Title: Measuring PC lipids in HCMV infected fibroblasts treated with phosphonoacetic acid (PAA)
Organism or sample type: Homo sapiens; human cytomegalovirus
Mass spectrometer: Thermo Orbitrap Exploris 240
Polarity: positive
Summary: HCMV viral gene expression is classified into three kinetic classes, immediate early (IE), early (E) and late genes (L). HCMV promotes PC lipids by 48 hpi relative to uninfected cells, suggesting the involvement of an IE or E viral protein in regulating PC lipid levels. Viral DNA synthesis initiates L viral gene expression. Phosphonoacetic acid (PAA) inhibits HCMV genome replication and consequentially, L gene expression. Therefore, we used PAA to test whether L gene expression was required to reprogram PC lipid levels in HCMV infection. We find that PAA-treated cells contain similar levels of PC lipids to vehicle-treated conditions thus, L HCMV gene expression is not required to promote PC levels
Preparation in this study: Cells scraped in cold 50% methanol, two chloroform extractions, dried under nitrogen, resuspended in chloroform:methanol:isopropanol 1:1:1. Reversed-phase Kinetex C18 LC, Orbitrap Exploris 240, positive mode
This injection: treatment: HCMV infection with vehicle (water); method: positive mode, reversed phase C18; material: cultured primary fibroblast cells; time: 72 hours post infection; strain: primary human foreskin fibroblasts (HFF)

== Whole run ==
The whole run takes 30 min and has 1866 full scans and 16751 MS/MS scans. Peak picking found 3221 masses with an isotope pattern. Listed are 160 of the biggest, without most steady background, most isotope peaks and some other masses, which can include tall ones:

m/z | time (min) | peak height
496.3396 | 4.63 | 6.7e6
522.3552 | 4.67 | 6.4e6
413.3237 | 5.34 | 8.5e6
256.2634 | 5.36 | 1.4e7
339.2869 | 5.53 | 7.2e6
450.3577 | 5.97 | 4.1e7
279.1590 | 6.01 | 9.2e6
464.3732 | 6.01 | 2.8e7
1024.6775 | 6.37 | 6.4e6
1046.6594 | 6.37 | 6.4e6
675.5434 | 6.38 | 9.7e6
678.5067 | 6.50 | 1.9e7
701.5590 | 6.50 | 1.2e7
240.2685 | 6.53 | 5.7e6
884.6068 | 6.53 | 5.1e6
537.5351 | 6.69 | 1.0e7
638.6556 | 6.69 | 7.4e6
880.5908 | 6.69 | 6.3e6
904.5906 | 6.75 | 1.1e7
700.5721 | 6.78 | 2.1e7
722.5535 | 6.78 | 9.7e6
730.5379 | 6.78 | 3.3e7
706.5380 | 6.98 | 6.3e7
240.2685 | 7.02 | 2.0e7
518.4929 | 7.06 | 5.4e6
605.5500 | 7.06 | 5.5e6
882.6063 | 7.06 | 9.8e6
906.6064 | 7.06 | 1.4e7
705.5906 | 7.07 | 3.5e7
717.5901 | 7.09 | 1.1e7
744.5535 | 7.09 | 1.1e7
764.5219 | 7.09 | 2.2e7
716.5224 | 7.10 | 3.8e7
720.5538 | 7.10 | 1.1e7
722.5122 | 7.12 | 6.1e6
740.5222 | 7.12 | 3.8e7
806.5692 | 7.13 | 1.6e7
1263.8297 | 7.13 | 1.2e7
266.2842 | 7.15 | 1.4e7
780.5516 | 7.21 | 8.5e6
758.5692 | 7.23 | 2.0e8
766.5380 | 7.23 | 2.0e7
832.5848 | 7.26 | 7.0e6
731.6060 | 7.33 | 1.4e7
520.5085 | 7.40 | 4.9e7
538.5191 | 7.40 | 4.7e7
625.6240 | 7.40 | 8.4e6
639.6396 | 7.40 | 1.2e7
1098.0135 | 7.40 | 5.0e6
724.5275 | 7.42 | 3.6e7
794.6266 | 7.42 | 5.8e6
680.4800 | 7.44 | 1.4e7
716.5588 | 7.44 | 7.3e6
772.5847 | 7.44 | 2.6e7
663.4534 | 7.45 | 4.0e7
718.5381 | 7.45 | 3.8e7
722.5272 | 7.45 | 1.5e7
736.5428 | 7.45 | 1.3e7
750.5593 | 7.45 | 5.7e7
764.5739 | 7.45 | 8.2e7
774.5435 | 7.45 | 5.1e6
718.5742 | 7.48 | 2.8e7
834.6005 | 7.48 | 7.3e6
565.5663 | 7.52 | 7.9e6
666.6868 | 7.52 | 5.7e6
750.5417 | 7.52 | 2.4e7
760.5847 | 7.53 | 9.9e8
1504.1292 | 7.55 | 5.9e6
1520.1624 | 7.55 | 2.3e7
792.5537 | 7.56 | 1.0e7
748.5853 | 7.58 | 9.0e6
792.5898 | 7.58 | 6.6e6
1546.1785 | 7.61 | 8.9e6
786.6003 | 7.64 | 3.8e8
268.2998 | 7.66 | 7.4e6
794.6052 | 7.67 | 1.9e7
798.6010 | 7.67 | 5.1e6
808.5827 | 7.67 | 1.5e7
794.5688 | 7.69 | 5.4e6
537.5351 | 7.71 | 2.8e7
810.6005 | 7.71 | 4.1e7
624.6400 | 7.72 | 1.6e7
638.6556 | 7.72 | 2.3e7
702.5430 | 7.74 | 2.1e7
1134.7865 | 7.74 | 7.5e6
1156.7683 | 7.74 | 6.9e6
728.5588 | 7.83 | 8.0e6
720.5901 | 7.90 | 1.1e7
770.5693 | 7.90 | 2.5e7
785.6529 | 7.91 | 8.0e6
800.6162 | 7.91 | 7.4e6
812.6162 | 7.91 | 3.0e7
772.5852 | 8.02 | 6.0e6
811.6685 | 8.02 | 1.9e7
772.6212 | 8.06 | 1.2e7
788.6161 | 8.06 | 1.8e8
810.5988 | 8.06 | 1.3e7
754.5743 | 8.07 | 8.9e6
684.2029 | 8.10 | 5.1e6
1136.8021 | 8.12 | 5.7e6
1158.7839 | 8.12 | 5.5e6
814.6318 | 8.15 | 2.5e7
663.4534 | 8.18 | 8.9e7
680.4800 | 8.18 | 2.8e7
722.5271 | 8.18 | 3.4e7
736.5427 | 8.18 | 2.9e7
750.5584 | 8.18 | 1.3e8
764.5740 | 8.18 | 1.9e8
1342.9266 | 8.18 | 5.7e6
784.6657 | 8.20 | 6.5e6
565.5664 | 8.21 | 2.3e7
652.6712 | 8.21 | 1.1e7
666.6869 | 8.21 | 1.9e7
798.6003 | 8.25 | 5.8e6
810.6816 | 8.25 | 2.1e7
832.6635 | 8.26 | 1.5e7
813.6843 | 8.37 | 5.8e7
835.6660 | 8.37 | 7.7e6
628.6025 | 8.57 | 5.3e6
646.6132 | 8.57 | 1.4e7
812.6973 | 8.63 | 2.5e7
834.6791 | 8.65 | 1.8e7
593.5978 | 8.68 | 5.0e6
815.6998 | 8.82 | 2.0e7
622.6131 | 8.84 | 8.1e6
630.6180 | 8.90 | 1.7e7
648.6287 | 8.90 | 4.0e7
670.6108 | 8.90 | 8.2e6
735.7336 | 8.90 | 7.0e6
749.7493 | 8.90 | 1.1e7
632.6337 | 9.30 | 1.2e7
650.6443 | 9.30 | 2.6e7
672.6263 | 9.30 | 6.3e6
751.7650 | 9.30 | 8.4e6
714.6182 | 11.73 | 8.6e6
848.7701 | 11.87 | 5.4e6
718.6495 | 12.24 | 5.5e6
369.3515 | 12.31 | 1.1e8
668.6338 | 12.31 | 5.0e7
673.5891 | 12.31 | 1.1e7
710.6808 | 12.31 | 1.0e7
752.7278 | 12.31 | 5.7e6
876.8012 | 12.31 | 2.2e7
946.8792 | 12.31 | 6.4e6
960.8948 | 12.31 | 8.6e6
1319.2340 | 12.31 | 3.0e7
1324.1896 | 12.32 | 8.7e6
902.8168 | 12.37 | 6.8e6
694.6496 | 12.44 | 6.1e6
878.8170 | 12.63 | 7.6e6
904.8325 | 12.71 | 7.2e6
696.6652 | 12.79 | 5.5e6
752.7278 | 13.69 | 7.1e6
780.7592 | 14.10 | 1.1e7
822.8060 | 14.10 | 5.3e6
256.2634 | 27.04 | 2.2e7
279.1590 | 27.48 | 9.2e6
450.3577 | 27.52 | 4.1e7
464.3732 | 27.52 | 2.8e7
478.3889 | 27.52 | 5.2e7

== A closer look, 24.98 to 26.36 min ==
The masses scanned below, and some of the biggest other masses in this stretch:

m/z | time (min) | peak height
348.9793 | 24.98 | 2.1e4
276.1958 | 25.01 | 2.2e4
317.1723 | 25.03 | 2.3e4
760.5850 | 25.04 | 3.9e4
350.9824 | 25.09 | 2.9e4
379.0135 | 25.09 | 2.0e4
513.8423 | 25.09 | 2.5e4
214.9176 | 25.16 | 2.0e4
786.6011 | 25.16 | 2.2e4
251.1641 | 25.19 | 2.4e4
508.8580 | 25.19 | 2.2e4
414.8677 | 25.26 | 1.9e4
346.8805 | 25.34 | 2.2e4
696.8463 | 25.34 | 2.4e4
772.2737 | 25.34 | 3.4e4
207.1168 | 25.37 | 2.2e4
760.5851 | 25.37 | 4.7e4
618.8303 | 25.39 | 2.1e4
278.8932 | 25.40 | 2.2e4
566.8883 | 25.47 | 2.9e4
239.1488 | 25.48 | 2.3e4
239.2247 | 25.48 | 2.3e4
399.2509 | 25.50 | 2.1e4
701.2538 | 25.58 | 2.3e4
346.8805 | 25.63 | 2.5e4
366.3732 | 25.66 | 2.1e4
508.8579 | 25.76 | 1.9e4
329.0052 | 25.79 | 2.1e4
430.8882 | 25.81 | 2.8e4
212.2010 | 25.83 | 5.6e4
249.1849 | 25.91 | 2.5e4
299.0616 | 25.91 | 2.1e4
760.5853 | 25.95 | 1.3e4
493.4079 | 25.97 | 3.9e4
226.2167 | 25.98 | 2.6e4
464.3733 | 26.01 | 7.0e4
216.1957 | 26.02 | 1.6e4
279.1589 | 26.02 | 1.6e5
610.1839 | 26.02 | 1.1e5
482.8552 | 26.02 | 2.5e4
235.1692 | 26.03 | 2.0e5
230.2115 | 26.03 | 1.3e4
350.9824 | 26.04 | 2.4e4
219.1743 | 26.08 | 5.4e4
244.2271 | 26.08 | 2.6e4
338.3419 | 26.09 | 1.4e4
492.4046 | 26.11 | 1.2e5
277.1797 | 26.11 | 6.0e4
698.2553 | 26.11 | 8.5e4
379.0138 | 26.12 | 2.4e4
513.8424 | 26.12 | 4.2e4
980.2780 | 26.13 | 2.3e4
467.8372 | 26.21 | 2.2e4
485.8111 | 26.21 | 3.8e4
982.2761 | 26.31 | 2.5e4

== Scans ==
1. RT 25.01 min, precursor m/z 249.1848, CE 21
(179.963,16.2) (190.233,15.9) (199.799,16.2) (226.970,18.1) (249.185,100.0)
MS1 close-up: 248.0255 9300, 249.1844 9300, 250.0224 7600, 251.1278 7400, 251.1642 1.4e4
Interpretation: Ion formula probably C16H25O2+.

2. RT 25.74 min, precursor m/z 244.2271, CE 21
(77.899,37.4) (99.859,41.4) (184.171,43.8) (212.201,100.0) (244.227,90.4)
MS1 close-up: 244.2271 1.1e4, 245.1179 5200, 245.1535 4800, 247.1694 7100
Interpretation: Composition C14H30NO2+; not identified further.

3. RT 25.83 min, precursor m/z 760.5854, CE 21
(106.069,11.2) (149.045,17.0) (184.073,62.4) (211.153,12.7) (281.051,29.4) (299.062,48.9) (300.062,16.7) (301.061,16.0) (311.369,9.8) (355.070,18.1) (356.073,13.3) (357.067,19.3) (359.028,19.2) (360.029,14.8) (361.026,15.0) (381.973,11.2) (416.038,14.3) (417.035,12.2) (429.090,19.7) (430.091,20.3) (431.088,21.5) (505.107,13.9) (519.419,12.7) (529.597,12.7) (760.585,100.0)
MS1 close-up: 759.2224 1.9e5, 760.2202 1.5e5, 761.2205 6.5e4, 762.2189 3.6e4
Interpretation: PC 34:1, C42H82NO8P, [M+H]+; phosphatidylcholine by its class-specific fragments.
Fragment ions:
  m/z 760.585 C42H83NO8P+ (precursor)
  m/z 184.073 C5H15NO4P+
  m/z 149.045 C5H9O5+

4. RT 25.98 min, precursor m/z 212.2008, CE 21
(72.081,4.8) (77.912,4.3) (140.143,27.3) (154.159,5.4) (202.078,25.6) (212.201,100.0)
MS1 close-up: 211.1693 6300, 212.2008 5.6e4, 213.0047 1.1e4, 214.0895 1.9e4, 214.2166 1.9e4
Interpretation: Composition C13H26NO+; not identified further.
Fragment ions:
  m/z 212.201 C13H26NO+ (precursor)
  m/z 154.159 C10H20N+ loss of C3H6O
  m/z 140.143 C9H18N+ loss of C4H8O
  m/z 72.081 C4H10N+

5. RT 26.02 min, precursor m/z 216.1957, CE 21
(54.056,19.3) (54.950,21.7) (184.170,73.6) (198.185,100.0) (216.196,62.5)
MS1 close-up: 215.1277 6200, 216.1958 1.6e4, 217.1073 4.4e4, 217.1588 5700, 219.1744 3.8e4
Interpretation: Composition C12H26NO2+; not identified further.
Fragment ions:
  m/z 216.196 C12H26NO2+ (precursor)
  m/z 198.185 C12H24NO+ loss of H2O
  m/z 184.170 C11H22NO+ loss of CH4O

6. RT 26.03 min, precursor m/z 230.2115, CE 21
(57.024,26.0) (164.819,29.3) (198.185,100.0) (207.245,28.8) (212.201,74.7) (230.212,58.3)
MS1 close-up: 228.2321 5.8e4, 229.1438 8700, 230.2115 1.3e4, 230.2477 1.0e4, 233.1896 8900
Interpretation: Composition C13H28NO2+; not identified further.
Fragment ions:
  m/z 230.212 C13H28NO2+ (precursor)
  m/z 212.201 C13H26NO+ loss of H2O
  m/z 198.185 C12H24NO+ loss of CH4O

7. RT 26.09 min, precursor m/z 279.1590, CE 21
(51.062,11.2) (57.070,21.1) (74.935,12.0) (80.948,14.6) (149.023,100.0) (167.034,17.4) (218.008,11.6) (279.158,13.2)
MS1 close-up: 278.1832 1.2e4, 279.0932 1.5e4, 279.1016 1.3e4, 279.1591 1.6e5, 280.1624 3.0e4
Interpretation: Tentatively MEHP, CCCCC(CC)COC(=O)c1ccccc1C(=O)O (C16H22O4, [M+H]+). Class: Benzene and substituted derivatives.
Possible structures for C16H22O4 [M+H]+ (probability):
  MEHP, CCCCC(CC)COC(=O)c1ccccc1C(=O)O (0.64)
  Octyl hydrogen phthalate, CCCCCCCCOC(=O)c1ccccc1C(=O)O (0.04)
  none of these (0.32)
Fragment ions:
  m/z 279.158 C16H23O4+ (precursor)
  m/z 167.034 C8H7O4+
  m/z 149.023 C8H5O3+
  m/z 57.070 C4H9+

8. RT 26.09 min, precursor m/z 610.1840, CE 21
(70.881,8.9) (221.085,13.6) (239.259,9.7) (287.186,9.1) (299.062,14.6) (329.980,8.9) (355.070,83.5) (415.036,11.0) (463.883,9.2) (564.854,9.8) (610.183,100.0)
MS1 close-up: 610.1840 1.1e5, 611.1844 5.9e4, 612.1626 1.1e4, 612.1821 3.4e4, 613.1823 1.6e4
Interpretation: Reads as siloxane background ion. This scan alone may not settle the call.

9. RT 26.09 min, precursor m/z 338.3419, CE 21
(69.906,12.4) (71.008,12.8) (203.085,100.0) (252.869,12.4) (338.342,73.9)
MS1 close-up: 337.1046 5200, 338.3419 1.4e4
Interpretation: Ion formula probably C22H44NO+. This scan alone may not settle the call. Some main peaks are unassigned, so the spectrum may be mixed.

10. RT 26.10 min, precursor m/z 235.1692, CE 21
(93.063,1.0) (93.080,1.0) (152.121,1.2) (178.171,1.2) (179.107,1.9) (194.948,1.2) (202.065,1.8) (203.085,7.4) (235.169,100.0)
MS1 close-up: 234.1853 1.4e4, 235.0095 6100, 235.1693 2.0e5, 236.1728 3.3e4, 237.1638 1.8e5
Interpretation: Ion formula probably C15H23O2+. This scan alone may not settle the call.

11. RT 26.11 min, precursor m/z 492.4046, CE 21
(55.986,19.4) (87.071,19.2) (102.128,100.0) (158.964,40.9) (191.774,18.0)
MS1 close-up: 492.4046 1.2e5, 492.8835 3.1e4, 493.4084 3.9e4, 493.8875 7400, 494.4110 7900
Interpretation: Ion formula probably C30H54NO4+.
Fragment ions:
  m/z 102.128 C6H16N+

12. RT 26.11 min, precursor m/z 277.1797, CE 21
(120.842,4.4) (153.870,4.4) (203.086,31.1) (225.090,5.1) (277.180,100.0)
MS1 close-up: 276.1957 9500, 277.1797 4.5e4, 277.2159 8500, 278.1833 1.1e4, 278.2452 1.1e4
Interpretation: Ion formula probably C17H25O3+.

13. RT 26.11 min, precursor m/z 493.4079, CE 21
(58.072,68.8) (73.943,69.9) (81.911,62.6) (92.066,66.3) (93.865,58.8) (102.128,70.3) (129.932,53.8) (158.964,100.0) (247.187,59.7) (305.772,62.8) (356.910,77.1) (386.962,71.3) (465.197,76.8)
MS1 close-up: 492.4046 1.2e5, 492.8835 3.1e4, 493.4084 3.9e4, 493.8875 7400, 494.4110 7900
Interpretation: Ion formula probably C30H54NO4+. The selected precursor is its M+1 isotope peak.

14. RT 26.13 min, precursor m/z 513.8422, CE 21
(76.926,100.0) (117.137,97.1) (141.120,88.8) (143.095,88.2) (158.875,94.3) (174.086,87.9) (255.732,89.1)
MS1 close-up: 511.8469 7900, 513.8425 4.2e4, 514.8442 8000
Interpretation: Reads as inorganic or metal-containing ion. This scan alone may not settle the call.

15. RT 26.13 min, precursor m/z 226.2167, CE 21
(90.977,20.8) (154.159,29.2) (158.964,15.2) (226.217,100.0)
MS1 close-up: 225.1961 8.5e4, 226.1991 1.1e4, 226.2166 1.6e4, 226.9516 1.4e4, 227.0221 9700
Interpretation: Ion formula probably C14H28NO+. The spectrum may be mixed.

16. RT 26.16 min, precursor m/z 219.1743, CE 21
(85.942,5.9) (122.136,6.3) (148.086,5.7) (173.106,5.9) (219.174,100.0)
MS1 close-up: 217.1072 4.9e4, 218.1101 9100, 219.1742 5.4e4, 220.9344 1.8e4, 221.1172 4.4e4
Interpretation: Ion formula probably C15H23O+.

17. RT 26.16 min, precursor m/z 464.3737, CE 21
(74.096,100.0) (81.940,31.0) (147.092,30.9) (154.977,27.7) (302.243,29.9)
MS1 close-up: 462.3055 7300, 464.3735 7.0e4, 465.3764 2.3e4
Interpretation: Ion formula probably C28H50NO4+. This scan alone may not settle the call.

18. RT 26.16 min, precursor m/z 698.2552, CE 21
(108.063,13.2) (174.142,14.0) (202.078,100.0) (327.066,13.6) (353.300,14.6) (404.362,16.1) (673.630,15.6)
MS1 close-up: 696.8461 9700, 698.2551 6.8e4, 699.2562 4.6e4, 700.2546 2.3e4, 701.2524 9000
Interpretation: Reads as siloxane background ion. This scan alone may not settle the call.

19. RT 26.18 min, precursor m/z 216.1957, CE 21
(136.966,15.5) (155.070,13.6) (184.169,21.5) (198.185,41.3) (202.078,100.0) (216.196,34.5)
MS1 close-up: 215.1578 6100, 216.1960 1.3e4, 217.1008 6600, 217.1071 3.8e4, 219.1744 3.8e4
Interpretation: Ion formula probably C12H26NO2+. Some main peaks are unassigned, so the spectrum may be mixed.

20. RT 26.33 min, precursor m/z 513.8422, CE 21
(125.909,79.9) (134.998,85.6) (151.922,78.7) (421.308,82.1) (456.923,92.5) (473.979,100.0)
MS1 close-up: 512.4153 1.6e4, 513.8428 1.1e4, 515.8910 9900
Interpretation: Reads as inorganic or metal-containing ion.

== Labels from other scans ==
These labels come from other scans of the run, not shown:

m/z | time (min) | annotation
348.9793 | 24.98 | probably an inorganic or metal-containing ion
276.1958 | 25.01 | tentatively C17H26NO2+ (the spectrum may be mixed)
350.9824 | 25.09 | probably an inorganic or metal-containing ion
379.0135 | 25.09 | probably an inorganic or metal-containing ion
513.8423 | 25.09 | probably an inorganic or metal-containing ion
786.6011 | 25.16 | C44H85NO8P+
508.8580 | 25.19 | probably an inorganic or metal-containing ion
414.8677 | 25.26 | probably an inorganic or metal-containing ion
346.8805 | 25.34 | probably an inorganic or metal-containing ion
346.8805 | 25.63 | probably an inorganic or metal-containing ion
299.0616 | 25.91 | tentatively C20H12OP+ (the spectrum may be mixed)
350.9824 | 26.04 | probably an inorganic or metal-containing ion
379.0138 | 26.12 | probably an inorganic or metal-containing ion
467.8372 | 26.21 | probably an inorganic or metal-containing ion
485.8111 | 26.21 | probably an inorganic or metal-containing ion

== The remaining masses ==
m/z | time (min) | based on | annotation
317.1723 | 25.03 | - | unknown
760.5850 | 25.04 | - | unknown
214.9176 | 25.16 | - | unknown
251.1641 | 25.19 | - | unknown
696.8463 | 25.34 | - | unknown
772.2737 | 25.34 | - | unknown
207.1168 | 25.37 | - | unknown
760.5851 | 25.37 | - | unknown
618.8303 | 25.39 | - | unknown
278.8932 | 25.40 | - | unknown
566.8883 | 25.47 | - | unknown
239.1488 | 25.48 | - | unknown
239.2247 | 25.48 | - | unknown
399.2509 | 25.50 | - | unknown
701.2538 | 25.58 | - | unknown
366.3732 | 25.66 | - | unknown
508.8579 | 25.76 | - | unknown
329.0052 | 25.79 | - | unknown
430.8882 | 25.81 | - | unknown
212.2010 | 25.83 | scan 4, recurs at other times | C13H26NO+ (perhaps background, or a peak's tail)
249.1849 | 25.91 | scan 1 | tentatively C16H25O2+
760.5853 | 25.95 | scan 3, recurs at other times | PC 34:1, C42H82NO8P [M+H]+ (perhaps background, or a peak's tail)
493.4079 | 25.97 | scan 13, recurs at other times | perhaps an isotope peak of C30H54NO4+ (perhaps background, or a peak's tail)
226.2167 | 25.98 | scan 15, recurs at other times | tentatively C14H28NO+ (the spectrum may be mixed) (perhaps background, or a peak's tail)
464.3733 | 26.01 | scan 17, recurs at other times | tentatively C28H50NO4+ (perhaps background, or a peak's tail)
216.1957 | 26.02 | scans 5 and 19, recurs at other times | C12H26NO2+ (perhaps background, or a peak's tail)
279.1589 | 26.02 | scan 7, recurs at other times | tentatively MEHP, C16H22O4 [M+H]+, usually a lab contaminant (perhaps background, or a peak's tail)
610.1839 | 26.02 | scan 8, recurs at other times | probably a siloxane background ion (perhaps background, or a peak's tail)
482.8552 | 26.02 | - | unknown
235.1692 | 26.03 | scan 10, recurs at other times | tentatively C15H23O2+ (perhaps background, or a peak's tail)
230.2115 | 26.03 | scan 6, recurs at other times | C13H28NO2+ (perhaps background, or a peak's tail)
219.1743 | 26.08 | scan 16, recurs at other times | tentatively C15H23O+ (perhaps background, or a peak's tail)
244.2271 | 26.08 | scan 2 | probably C14H30NO2+
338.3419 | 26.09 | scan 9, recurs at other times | tentatively C22H44NO+ (the spectrum may be mixed) (perhaps background, or a peak's tail)
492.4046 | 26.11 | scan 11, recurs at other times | tentatively C30H54NO4+ (perhaps background, or a peak's tail)
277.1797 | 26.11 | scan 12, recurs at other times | tentatively C17H25O3+ (perhaps background, or a peak's tail)
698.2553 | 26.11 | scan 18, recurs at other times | probably a siloxane background ion (perhaps background, or a peak's tail)
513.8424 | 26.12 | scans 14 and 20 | probably an inorganic or metal-containing ion
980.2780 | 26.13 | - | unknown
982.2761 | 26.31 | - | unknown